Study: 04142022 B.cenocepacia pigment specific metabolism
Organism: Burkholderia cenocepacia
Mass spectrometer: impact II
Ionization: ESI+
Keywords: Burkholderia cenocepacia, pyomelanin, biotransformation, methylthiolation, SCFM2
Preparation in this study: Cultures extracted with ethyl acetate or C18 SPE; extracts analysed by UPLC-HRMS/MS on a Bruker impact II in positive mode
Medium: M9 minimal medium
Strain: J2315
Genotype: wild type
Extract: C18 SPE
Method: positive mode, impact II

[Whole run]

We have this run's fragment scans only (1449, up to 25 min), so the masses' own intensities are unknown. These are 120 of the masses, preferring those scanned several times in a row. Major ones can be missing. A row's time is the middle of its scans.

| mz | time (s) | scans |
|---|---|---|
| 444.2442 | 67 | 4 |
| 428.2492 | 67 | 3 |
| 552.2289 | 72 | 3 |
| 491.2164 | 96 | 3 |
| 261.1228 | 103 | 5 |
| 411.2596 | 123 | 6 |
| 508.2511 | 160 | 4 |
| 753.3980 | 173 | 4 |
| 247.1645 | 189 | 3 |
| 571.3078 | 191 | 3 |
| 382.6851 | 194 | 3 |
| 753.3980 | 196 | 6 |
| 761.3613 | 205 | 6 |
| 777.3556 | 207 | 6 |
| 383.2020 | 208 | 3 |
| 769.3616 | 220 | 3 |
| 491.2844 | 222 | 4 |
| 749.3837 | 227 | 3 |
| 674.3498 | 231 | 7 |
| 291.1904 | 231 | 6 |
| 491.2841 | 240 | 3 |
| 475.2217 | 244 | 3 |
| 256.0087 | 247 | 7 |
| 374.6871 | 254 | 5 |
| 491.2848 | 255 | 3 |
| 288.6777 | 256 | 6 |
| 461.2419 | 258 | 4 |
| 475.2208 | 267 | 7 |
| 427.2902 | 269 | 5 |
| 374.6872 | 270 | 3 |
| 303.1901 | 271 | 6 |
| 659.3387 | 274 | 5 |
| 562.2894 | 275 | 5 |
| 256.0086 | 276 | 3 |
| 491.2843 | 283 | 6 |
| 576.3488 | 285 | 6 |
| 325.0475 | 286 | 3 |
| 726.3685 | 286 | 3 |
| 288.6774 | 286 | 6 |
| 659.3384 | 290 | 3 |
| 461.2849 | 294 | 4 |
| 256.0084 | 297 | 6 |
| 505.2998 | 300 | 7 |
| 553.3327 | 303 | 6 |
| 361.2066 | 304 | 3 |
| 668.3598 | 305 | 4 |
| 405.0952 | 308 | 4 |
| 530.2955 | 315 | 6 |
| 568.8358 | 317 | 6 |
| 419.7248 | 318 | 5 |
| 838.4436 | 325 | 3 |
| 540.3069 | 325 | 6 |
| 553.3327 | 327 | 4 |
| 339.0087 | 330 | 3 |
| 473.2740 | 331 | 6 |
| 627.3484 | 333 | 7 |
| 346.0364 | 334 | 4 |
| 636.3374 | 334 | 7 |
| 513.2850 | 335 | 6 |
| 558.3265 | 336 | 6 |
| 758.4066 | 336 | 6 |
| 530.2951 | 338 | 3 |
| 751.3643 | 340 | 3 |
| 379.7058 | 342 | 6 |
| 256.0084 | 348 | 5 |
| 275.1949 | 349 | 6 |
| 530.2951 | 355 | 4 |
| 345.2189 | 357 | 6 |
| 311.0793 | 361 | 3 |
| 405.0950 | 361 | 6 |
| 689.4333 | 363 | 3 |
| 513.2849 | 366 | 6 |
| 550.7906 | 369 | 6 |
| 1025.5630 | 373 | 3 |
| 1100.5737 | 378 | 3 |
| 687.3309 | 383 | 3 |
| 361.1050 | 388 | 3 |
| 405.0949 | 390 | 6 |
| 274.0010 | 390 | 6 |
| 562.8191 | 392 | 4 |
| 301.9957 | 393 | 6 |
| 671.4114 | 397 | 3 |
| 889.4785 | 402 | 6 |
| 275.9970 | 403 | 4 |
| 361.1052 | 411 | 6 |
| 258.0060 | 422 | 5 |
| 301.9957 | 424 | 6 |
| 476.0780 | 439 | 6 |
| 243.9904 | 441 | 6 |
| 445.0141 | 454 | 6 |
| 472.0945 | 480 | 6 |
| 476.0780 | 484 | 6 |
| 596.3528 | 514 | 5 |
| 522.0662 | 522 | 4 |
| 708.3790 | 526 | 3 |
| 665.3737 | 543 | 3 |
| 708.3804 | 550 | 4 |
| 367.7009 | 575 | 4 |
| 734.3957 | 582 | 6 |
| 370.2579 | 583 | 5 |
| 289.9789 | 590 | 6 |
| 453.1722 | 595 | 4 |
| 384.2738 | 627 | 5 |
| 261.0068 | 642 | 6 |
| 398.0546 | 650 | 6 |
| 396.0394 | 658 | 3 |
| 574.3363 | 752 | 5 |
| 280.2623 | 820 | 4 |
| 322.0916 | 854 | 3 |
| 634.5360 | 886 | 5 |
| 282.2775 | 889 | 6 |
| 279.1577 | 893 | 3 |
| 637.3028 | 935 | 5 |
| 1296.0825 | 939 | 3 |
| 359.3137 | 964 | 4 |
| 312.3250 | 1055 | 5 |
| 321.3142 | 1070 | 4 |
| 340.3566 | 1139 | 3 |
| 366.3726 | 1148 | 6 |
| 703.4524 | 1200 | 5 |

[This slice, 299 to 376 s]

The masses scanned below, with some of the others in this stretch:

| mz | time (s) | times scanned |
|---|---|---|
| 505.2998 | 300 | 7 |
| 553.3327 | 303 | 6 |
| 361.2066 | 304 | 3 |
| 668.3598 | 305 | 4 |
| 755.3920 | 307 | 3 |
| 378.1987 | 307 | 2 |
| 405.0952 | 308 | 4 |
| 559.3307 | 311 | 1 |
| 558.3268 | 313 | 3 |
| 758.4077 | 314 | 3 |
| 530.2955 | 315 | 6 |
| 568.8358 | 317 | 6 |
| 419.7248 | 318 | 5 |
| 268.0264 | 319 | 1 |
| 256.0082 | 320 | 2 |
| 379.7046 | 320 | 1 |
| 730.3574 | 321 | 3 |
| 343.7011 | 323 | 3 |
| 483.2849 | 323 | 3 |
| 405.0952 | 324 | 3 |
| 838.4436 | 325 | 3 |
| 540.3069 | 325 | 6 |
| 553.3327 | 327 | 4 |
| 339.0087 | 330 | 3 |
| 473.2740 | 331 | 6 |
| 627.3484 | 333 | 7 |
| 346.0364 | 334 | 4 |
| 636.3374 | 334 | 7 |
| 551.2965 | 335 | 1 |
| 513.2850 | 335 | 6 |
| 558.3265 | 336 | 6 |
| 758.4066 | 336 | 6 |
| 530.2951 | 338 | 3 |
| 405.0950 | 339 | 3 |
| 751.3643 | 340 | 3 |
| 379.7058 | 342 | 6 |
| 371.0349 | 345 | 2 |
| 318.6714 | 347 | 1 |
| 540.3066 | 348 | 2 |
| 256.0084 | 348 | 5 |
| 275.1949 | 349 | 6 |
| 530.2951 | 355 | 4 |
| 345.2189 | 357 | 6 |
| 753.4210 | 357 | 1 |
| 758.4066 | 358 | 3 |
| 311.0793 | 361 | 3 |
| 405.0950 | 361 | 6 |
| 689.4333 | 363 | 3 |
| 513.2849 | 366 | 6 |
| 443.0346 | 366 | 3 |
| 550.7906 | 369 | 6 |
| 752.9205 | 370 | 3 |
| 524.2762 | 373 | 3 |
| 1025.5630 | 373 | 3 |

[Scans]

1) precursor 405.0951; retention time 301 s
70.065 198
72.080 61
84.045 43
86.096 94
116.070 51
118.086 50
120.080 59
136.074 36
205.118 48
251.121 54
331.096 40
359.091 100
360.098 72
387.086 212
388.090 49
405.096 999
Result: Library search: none. Tentative formulas, best first: C15H21N2O9S+ 0.50. The first would be C15H20N2O9S as [M+H]+. Assuming C15H21N2O9S+: assigned ions: 387.086 C15H19N2O8S+, 359.091 C14H19N2O7S+, 331.096 C13H19N2O6S+, 205.118 C8H17N2O4+, 136.074 C8H10NO+, 120.080 C8H10N+, 118.086 C5H12NO2+, 116.070 C5H10NO2+, 86.096 C5H12N+, 84.045 C4H6NO+, 72.080 C4H10N+, 70.065 C4H8N+. Neutral losses: H2O to 387.086, CH2O2 to 359.091, C2H2O3 to 331.096.

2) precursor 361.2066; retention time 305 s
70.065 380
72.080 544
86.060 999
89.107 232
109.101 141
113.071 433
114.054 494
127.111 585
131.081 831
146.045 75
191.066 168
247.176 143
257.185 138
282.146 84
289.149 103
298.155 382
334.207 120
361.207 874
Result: Tentative composition C15H29N4O6+. This spectrum alone may not be enough to confirm it. (p = 0.58).
Annotated peaks: 70.065 C4H8N+; 72.080 C4H10N+; 86.060 C4H8NO+; 89.107 C4H13N2+; 109.101 C8H13+; 113.071 C5H9N2O+; 114.054 C5H8NO2+; 127.111 C8H15O+; 131.081 C5H11N2O2+; 146.045 C5H8NO4+; 191.066 C6H11N2O5+; 247.176 C10H23N4O3+; 257.185 C13H25N2O3+; 289.149 C11H21N4O5+ (C4H8O lost); 361.207 precursor
Candidates for C15H28N4O6 [M+H]+, with the chance of each: Ile-Gln-Thr, CCC(C)C(N)C(=O)NC(CCC(N)=O)C(=O)NC(C(=O)O)C(C)O, p=13%; Leu-Gln-Thr, CC(C)CC(N)C(=O)NC(CCC(N)=O)C(=O)NC(C(=O)O)C(C)O, p=4%; not listed, p=83%

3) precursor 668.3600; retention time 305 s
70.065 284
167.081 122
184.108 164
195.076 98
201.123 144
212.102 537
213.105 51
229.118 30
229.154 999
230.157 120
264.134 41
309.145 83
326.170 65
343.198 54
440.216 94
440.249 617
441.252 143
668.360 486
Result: Likely formula C30H49N7O10 ([M+H]+, ion C30H50N7O10+). (p = 0.99). Likely class: Peptidomimetics.
Annotated peaks: 70.065 C4H8N+; 167.081 C8H11N2O2+; 184.108 C8H14N3O2+; 195.076 C9H11N2O3+; 201.123 C9H17N2O3+; 212.102 C9H14N3O3+; 229.154 C11H21N2O3+; 264.134 C13H18N3O3+; 440.216 C19H30N5O7+; 668.360 precursor

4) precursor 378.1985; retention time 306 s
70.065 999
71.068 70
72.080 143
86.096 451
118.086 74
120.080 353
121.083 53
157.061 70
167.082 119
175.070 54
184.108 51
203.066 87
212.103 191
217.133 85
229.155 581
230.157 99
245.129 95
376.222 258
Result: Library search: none. Formula: undetermined. By mass alone: 120.080 C8H10N+, 118.086 C5H12NO2+, 86.096 C5H12N+, 72.080 C4H10N+, 70.065 C4H8N+.

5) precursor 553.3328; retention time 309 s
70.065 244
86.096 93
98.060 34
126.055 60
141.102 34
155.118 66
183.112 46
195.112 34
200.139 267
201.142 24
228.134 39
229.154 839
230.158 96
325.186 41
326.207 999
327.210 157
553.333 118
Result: [M+H]+ of C26H44N6O7; a weak lead is CCC(C)C(NC(=O)C(N)CC(N)=O)C(=O)N1CCCC1C(=O)N1CCCC1C(=O)NC(CC(C)C)C(=O)O or something close to it. (p = 0.53). Likely class: Polypeptides.
Annotated peaks: 70.065 C4H8N+; 86.096 C5H12N+; 126.055 C6H8NO2+; 155.118 C8H15N2O+; 183.112 C9H15N2O2+; 200.139 C9H18N3O2+; 229.154 C11H21N2O3+; 325.186 C15H25N4O4+; 326.207 C16H28N3O4+; 553.333 precursor

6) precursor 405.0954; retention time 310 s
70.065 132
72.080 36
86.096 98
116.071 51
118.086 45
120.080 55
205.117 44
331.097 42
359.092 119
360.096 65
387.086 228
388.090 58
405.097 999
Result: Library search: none. Tentative formulas, best first: C15H21N2O9S+ 0.30. Neutral losses: H2O to 387.086, CH2O2 to 359.092, C2H2O3 to 331.097. By mass alone: 120.080 C8H10N+, 118.086 C5H12NO2+, 116.071 C5H10NO2+, 86.096 C5H12N+, 72.080 C4H10N+, 70.065 C4H8N+.

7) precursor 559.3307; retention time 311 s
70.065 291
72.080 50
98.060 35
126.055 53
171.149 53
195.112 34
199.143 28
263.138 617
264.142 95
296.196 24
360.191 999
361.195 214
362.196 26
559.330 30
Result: Likely CC(C)C(N)C(=O)NC(C(=O)N1CCCC1C(=O)N1CCCC1C(=O)NC(Cc1ccccc1)C(=O)O)C(C)C or a close isomer (C29H43N5O6, [M+H]+). (p = 0.72) Likely class: Polypeptides. The selected precursor is its M+1 isotope peak.

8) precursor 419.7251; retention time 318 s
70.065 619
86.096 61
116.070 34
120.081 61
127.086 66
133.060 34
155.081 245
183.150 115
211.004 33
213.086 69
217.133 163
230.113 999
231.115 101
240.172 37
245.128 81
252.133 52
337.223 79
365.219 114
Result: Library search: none. Formula: undetermined. By mass alone: 120.081 C8H10N+, 86.096 C5H12N+, 70.065 C4H8N+.

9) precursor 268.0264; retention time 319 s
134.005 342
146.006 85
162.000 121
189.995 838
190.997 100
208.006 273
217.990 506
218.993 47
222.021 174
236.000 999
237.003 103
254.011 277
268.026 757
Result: Likely formula C11H9NO5S ([M+H]+, ion C11H10NO5S+). (p = 0.99).
Annotated peaks: 134.005 C7H4NS+; 208.006 C9H6NO3S+ (C2H4O2 lost); 222.021 C10H8NO3S+ (CH2O2 lost); 236.000 C10H6NO4S+ (CH4O lost); 254.011 C10H8NO5S+ (CH2 lost); 268.026 precursor
Candidates for C11H9NO5S [M+H]+, with the chance of each: COC(=O)c1c(C)sc2c(=O)cc(C(=O)O)[nH]c12, p=25%; COC(=O)c1cc2sc(C)c(C(=O)C(=O)O)c2[nH]1, p=3%; not listed, p=72%

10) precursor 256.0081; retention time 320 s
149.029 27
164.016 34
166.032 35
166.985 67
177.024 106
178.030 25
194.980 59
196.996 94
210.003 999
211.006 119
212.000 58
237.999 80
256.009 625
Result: Likely formula C10H9NO3S2 ([M+H]+, ion C10H10NO3S2+). (p = 0.98).
Annotated peaks: 177.024 C9H7NOS+•; 210.003 C9H8NOS2+ (CH2O2 lost); 237.999 C10H8NO2S2+ (H2O lost); 256.009 precursor
Candidates for C10H9NO3S2 [M+H]+, with the chance of each: 2-[(6-methoxy-1,3-benzothiazol-2-yl)sulfanyl]acetic acid, COc1ccc2nc(SCC(=O)O)sc2c1, p=46%; 2-[(5-methoxy-1,3-benzothiazol-2-yl)sulfanyl]acetic acid, COc1ccc2sc(SCC(=O)O)nc2c1, p=10%; not listed, p=44%

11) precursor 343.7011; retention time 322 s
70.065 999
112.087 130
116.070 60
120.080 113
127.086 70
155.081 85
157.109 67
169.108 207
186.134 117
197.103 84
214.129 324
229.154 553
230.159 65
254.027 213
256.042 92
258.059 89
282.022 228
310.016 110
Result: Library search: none. Formula: undetermined. By mass alone: 120.080 C8H10N+, 116.070 C5H10NO2+, 70.065 C4H8N+.

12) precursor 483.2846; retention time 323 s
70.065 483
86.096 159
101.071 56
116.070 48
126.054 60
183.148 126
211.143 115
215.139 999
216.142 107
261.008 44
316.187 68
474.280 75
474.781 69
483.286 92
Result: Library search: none. Formula: undetermined. By mass alone: 101.071 C4H9N2O+, 86.096 C5H12N+, 70.065 C4H8N+.

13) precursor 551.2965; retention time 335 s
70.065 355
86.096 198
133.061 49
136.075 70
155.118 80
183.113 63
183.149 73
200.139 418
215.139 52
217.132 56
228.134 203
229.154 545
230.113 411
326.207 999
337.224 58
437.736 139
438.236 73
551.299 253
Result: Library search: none. Formula: undetermined. By mass alone: 86.096 C5H12N+, 70.065 C4H8N+.

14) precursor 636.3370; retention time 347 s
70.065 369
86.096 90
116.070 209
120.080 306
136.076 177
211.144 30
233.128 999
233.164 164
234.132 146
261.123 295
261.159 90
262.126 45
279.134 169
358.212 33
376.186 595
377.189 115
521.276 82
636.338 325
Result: Likely formula C34H45N5O7 ([M+H]+, ion C34H46N5O7+). (p = 0.98).
Annotated peaks: 70.065 C4H8N+; 86.096 C5H12N+; 116.070 C5H10NO2+; 120.080 C8H10N+; 136.076 C8H10NO+; 233.128 C13H17N2O2+; 233.164 C14H21N2O+; 261.123 C14H17N2O3+; 261.159 C15H21N2O2+; 279.134 C14H19N2O4+; 376.186 C19H26N3O5+; 521.276 C29H37N4O5+; 636.338 precursor
Candidates for C34H45N5O7 [M+H]+, with the chance of each: CCC(C)C(NC(=O)C(N)Cc1ccccc1)C(=O)N1CCCC1C(=O)NC(Cc1ccc(O)cc1)C(=O)N1CCCC1C(=O)O (in silico), p=7%; CC(C)CC(NC(=O)C(N)Cc1ccccc1)C(=O)N1CCCC1C(=O)NC(Cc1ccc(O)cc1)C(=O)N1CCCC1C(=O)O (in silico), p=3%; not listed, p=90%

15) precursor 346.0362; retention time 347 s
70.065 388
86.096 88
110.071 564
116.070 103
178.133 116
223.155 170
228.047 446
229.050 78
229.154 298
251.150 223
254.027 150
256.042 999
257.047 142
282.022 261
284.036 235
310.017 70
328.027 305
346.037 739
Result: Tentative composition C16H12NO6S+. (p = 0.76).
Annotated peaks: 228.047 C13H10NOS+; 254.027 C14H8NO2S+ (C2H4O4 lost); 256.042 C14H10NO2S+ (C2H2O4 lost); 282.022 C15H8NO3S+ (CH2O2 + H2O lost); 284.036 C15H10NO3S+ (CH2O3 lost); 328.027 C16H10NO5S+ (H2O lost); 346.037 precursor

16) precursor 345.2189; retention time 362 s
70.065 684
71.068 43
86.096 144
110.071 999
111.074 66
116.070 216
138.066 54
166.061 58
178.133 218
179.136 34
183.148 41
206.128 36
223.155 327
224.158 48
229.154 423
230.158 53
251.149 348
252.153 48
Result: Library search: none. Formula: undetermined. By mass alone: 116.070 C5H10NO2+, 86.096 C5H12N+, 70.065 C4H8N+.

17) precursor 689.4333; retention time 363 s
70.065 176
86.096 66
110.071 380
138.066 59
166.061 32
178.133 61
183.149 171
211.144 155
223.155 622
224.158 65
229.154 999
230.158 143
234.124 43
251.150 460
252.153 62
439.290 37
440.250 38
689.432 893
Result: [M+H]+ of C34H56N8O7; a weak lead is CC(C)CC(NC(=O)C1CCCN1C(=O)C(CC(C)C)NC(=O)C1CCCN1C(=O)C(CC(C)C)NC(=O)C(N)Cc1cnc[nH]1)C(=O)O or something close to it. (p = 0.51).
Annotated peaks: 70.065 C4H8N+; 86.096 C5H12N+; 110.071 C5H8N3+; 138.066 C6H8N3O+; 178.133 C10H16N3+; 183.149 C10H19N2O+; 211.144 C11H19N2O2+; 229.154 C11H21N2O3+; 234.124 C12H16N3O2+; 251.150 C12H19N4O2+; 689.432 precursor
Candidates for C34H56N8O7 [M+H]+, with the chance of each: CC(C)CC(NC(=O)C1CCCN1C(=O)C(CC(C)C)NC(=O)C1CCCN1C(=O)C(CC(C)C)NC(=O)C(N)Cc1cnc[nH]1)C(=O)O, p=31%; CC(C)CC(N)C(=O)NC(Cc1cnc[nH]1)C(=O)NC(CC(C)C)C(=O)N1CCCC1C(=O)NC(CC(C)C)C(=O)N1CCCC1C(=O)O, p=4%; not listed, p=65%

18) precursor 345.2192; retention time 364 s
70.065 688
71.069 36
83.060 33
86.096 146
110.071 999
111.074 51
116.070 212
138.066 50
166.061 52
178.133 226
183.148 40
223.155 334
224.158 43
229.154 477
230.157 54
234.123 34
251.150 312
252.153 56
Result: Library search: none. Formula: undetermined. By mass alone: 116.070 C5H10NO2+, 86.096 C5H12N+, 70.065 C4H8N+.

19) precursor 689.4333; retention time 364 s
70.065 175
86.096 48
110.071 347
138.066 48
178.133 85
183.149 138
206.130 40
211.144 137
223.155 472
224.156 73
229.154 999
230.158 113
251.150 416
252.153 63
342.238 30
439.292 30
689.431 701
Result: [M+H]+ of C34H56N8O7; a weak lead is CC(C)CC(NC(=O)C1CCCN1C(=O)C(CC(C)C)NC(=O)C1CCCN1C(=O)C(CC(C)C)NC(=O)C(N)Cc1cnc[nH]1)C(=O)O or something close to it. (p = 0.51).
Annotated peaks: 70.065 C4H8N+; 86.096 C5H12N+; 110.071 C5H8N3+; 138.066 C6H8N3O+; 178.133 C10H16N3+; 183.149 C10H19N2O+; 211.144 C11H19N2O2+; 229.154 C11H21N2O3+; 689.431 precursor
Candidates for C34H56N8O7 [M+H]+, with the chance of each: CC(C)CC(NC(=O)C1CCCN1C(=O)C(CC(C)C)NC(=O)C1CCCN1C(=O)C(CC(C)C)NC(=O)C(N)Cc1cnc[nH]1)C(=O)O, p=31%; CC(C)CC(N)C(=O)NC(Cc1cnc[nH]1)C(=O)NC(CC(C)C)C(=O)N1CCCC1C(=O)NC(CC(C)C)C(=O)N1CCCC1C(=O)O, p=4%; not listed, p=65%

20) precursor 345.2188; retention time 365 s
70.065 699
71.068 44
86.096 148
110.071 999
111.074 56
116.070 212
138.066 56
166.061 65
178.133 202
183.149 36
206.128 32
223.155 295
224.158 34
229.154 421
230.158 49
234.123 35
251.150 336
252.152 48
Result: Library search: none. Formula: undetermined. By mass alone: 116.070 C5H10NO2+, 86.096 C5H12N+, 70.065 C4H8N+.

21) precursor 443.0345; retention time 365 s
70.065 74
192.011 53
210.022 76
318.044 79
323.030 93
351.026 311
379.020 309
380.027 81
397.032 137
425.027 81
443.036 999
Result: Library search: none. Tentative formulas, best first: C20H15N2O6S2+ 0.23. Neutral losses: CH2O2 + H2O to 379.020. By mass alone: 70.065 C4H8N+.

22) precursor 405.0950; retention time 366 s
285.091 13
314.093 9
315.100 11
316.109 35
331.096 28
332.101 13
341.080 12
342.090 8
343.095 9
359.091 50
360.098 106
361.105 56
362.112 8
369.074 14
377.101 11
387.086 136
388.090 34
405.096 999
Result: Composition C23H17O7+; not identified further. (p = 0.91).
Annotated peaks: 285.091 C20H13O2+; 315.100 C21H15O3+ (C2H2O4 lost); 316.109 C21H16O3+•; 331.096 C21H15O4+ (C2H2O3 lost); 341.080 C22H13O4+ (CH2O2 + H2O lost); 343.095 C22H15O4+ (CH2O3 lost); 359.091 C22H15O5+ (CH2O2 lost); 360.098 C22H16O5+•; 361.105 C22H17O5+ (CO2 lost); 369.074 C23H13O5+ (2 H2O lost); 377.101 C22H17O6+ (CO lost); 387.086 C23H15O6+ (H2O lost); 405.096 precursor

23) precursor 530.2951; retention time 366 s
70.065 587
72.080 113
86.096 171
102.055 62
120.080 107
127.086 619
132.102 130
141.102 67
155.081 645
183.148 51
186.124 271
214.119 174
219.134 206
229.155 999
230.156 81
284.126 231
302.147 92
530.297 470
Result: [M+H]+ of C27H39N5O6; a weak lead is CCC(C)C(NC(=O)C1CCCN1C(=O)C(Cc1ccccc1)NC(=O)C1CCCN1C(=O)CN)C(=O)O or something close to it. (p = 0.52). Likely class: Polypeptides.
Annotated peaks: 70.065 C4H8N+; 72.080 C4H10N+; 86.096 C5H12N+; 102.055 C4H8NO2+; 120.080 C8H10N+; 127.086 C6H11N2O+; 132.102 C6H14NO2+; 141.102 C7H13N2O+; 155.081 C7H11N2O2+; 183.148 C10H19N2O+; 186.124 C8H16N3O2+; 214.119 C9H16N3O3+; 219.134 C9H19N2O4+; 229.155 C11H21N2O3+; 530.297 precursor
Candidates for C27H39N5O6 [M+H]+, with the chance of each: CCC(C)C(NC(=O)C1CCCN1C(=O)C(Cc1ccccc1)NC(=O)C1CCCN1C(=O)CN)C(=O)O, p=41%; CC(C)CC(NC(=O)C1CCCN1C(=O)C(Cc1ccccc1)NC(=O)C1CCCN1C(=O)CN)C(=O)O, p=18%; not listed, p=41%

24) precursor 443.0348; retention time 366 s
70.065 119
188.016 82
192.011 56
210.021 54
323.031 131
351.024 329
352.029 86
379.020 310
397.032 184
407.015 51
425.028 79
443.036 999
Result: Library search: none. Formula: undetermined. Neutral losses: 2 H2O to 407.015, CH2O2 + H2O to 379.020. By mass alone: 70.065 C4H8N+.

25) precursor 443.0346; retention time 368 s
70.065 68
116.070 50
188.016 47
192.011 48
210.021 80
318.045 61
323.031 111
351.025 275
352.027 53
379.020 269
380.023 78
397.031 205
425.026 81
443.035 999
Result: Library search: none. Tentative formulas, best first: C20H15N2O6S2+ 0.26. Neutral losses: H2O to 425.026, CH2O2 to 397.031, CH2O2 + H2O to 379.020. By mass alone: 116.070 C5H10NO2+, 70.065 C4H8N+.

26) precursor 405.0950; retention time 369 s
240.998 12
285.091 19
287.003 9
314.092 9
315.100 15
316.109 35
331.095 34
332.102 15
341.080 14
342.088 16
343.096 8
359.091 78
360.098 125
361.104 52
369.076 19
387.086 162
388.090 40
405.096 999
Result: Likely formula C23H16O7 ([M+H]+, ion C23H17O7+). (p = 0.86).
Annotated peaks: 285.091 C20H13O2+; 315.100 C21H15O3+ (C2H2O4 lost); 316.109 C21H16O3+•; 331.095 C21H15O4+ (C2H2O3 lost); 341.080 C22H13O4+ (CH2O2 + H2O lost); 343.096 C22H15O4+ (CH2O3 lost); 359.091 C22H15O5+ (CH2O2 lost); 360.098 C22H16O5+•; 369.076 C23H13O5+ (2 H2O lost); 387.086 C23H15O6+ (H2O lost); 405.096 precursor
Candidates for C23H16O7 [M+H]+, with the chance of each: Cc1c(O)c(C)c(C(=O)O)c2c1Oc1cc(O)ccc1C21OC(=O)c2ccccc21, p=8%; Cc1c(O)ccc2c1Oc1c(ccc(O)c1C)C21OC(=O)c2c(C(=O)O)cccc21, p=4%; Cc1c(C)c2c(c(C(=O)O)c1O)Oc1cc(O)ccc1C21OC(=O)c2ccccc21, p=3%; not listed, p=85%

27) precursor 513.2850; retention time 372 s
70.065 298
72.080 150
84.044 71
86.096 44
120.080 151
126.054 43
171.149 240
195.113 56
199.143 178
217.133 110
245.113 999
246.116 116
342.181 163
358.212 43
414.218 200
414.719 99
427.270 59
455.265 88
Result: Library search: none. Formula: undetermined. By mass alone: 120.080 C8H10N+, 84.044 C4H6NO+, 72.080 C4H10N+, 70.065 C4H8N+.

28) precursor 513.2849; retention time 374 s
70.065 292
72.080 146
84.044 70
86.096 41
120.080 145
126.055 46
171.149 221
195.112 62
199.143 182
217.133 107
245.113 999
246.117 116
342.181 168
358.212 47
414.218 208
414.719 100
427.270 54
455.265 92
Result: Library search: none. Formula: undetermined. By mass alone: 120.080 C8H10N+, 84.044 C4H6NO+, 72.080 C4H10N+, 70.065 C4H8N+.

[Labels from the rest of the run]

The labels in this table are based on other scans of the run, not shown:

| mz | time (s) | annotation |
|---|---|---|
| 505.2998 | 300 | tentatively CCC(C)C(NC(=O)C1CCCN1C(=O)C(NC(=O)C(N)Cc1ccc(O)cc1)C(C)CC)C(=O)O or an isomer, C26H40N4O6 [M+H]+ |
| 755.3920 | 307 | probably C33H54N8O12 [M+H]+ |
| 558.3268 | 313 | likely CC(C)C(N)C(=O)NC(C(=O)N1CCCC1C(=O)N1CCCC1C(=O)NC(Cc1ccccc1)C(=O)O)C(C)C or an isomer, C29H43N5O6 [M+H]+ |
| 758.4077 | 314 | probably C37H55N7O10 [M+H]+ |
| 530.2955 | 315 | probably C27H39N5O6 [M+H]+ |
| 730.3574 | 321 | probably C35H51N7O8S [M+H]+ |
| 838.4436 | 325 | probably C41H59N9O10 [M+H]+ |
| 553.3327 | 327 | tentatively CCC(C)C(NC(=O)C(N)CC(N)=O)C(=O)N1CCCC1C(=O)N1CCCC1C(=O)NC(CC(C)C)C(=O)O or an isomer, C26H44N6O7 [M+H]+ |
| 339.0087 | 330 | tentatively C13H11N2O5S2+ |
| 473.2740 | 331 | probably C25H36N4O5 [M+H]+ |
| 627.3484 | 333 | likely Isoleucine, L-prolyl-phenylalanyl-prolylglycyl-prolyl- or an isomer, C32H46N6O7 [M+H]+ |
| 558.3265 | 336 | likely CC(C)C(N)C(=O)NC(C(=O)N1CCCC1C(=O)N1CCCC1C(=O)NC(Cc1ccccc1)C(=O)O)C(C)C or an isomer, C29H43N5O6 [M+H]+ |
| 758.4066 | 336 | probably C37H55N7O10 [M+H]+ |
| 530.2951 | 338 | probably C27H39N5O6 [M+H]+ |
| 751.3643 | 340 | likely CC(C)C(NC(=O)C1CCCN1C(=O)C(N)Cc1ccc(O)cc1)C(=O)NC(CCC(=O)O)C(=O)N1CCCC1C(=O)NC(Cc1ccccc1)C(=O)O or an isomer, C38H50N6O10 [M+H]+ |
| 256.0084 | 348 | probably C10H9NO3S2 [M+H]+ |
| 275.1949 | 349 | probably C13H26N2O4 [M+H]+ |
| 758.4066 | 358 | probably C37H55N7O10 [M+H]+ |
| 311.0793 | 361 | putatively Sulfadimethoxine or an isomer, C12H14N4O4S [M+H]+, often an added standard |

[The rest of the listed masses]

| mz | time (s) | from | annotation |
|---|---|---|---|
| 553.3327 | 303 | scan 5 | tentatively CCC(C)C(NC(=O)C(N)CC(N)=O)C(=O)N1CCCC1C(=O)N1CCCC1C(=O)NC(CC(C)C)C(=O)O or an isomer, C26H44N6O7 [M+H]+ |
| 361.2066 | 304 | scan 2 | tentatively C15H29N4O6+ |
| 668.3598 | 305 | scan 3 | probably C30H49N7O10 [M+H]+ |
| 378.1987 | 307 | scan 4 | unlabelled |
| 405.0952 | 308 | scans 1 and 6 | unlabelled |
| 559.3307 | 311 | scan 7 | perhaps an isotope peak of C29H44N5O6+ |
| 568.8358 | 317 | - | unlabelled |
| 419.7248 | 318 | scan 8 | unlabelled |
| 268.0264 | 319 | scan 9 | probably C11H9NO5S [M+H]+ |
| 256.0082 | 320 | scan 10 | probably C10H9NO3S2 [M+H]+ |
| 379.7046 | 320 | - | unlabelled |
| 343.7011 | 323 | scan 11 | unlabelled |
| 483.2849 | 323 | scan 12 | unlabelled |
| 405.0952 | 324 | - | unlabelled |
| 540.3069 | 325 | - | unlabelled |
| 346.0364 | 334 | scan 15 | tentatively C16H12NO6S+ |
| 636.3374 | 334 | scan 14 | probably C34H45N5O7 [M+H]+ |
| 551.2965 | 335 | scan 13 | unlabelled |
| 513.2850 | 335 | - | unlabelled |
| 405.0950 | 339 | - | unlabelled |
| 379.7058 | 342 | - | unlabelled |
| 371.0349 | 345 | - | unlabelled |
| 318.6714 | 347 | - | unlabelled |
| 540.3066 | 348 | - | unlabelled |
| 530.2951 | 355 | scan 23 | tentatively CCC(C)C(NC(=O)C1CCCN1C(=O)C(Cc1ccccc1)NC(=O)C1CCCN1C(=O)CN)C(=O)O or an isomer, C27H39N5O6 [M+H]+ |
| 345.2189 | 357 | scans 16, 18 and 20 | unlabelled |
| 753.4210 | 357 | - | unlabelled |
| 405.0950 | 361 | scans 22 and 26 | probably C23H16O7 [M+H]+ |
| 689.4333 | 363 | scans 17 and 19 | tentatively CC(C)CC(NC(=O)C1CCCN1C(=O)C(CC(C)C)NC(=O)C1CCCN1C(=O)C(CC(C)C)NC(=O)C(N)Cc1cnc[nH]1)C(=O)O or an isomer, C34H56N8O7 [M+H]+ |
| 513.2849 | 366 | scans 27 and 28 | unlabelled |
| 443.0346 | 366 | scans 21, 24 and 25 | unlabelled |
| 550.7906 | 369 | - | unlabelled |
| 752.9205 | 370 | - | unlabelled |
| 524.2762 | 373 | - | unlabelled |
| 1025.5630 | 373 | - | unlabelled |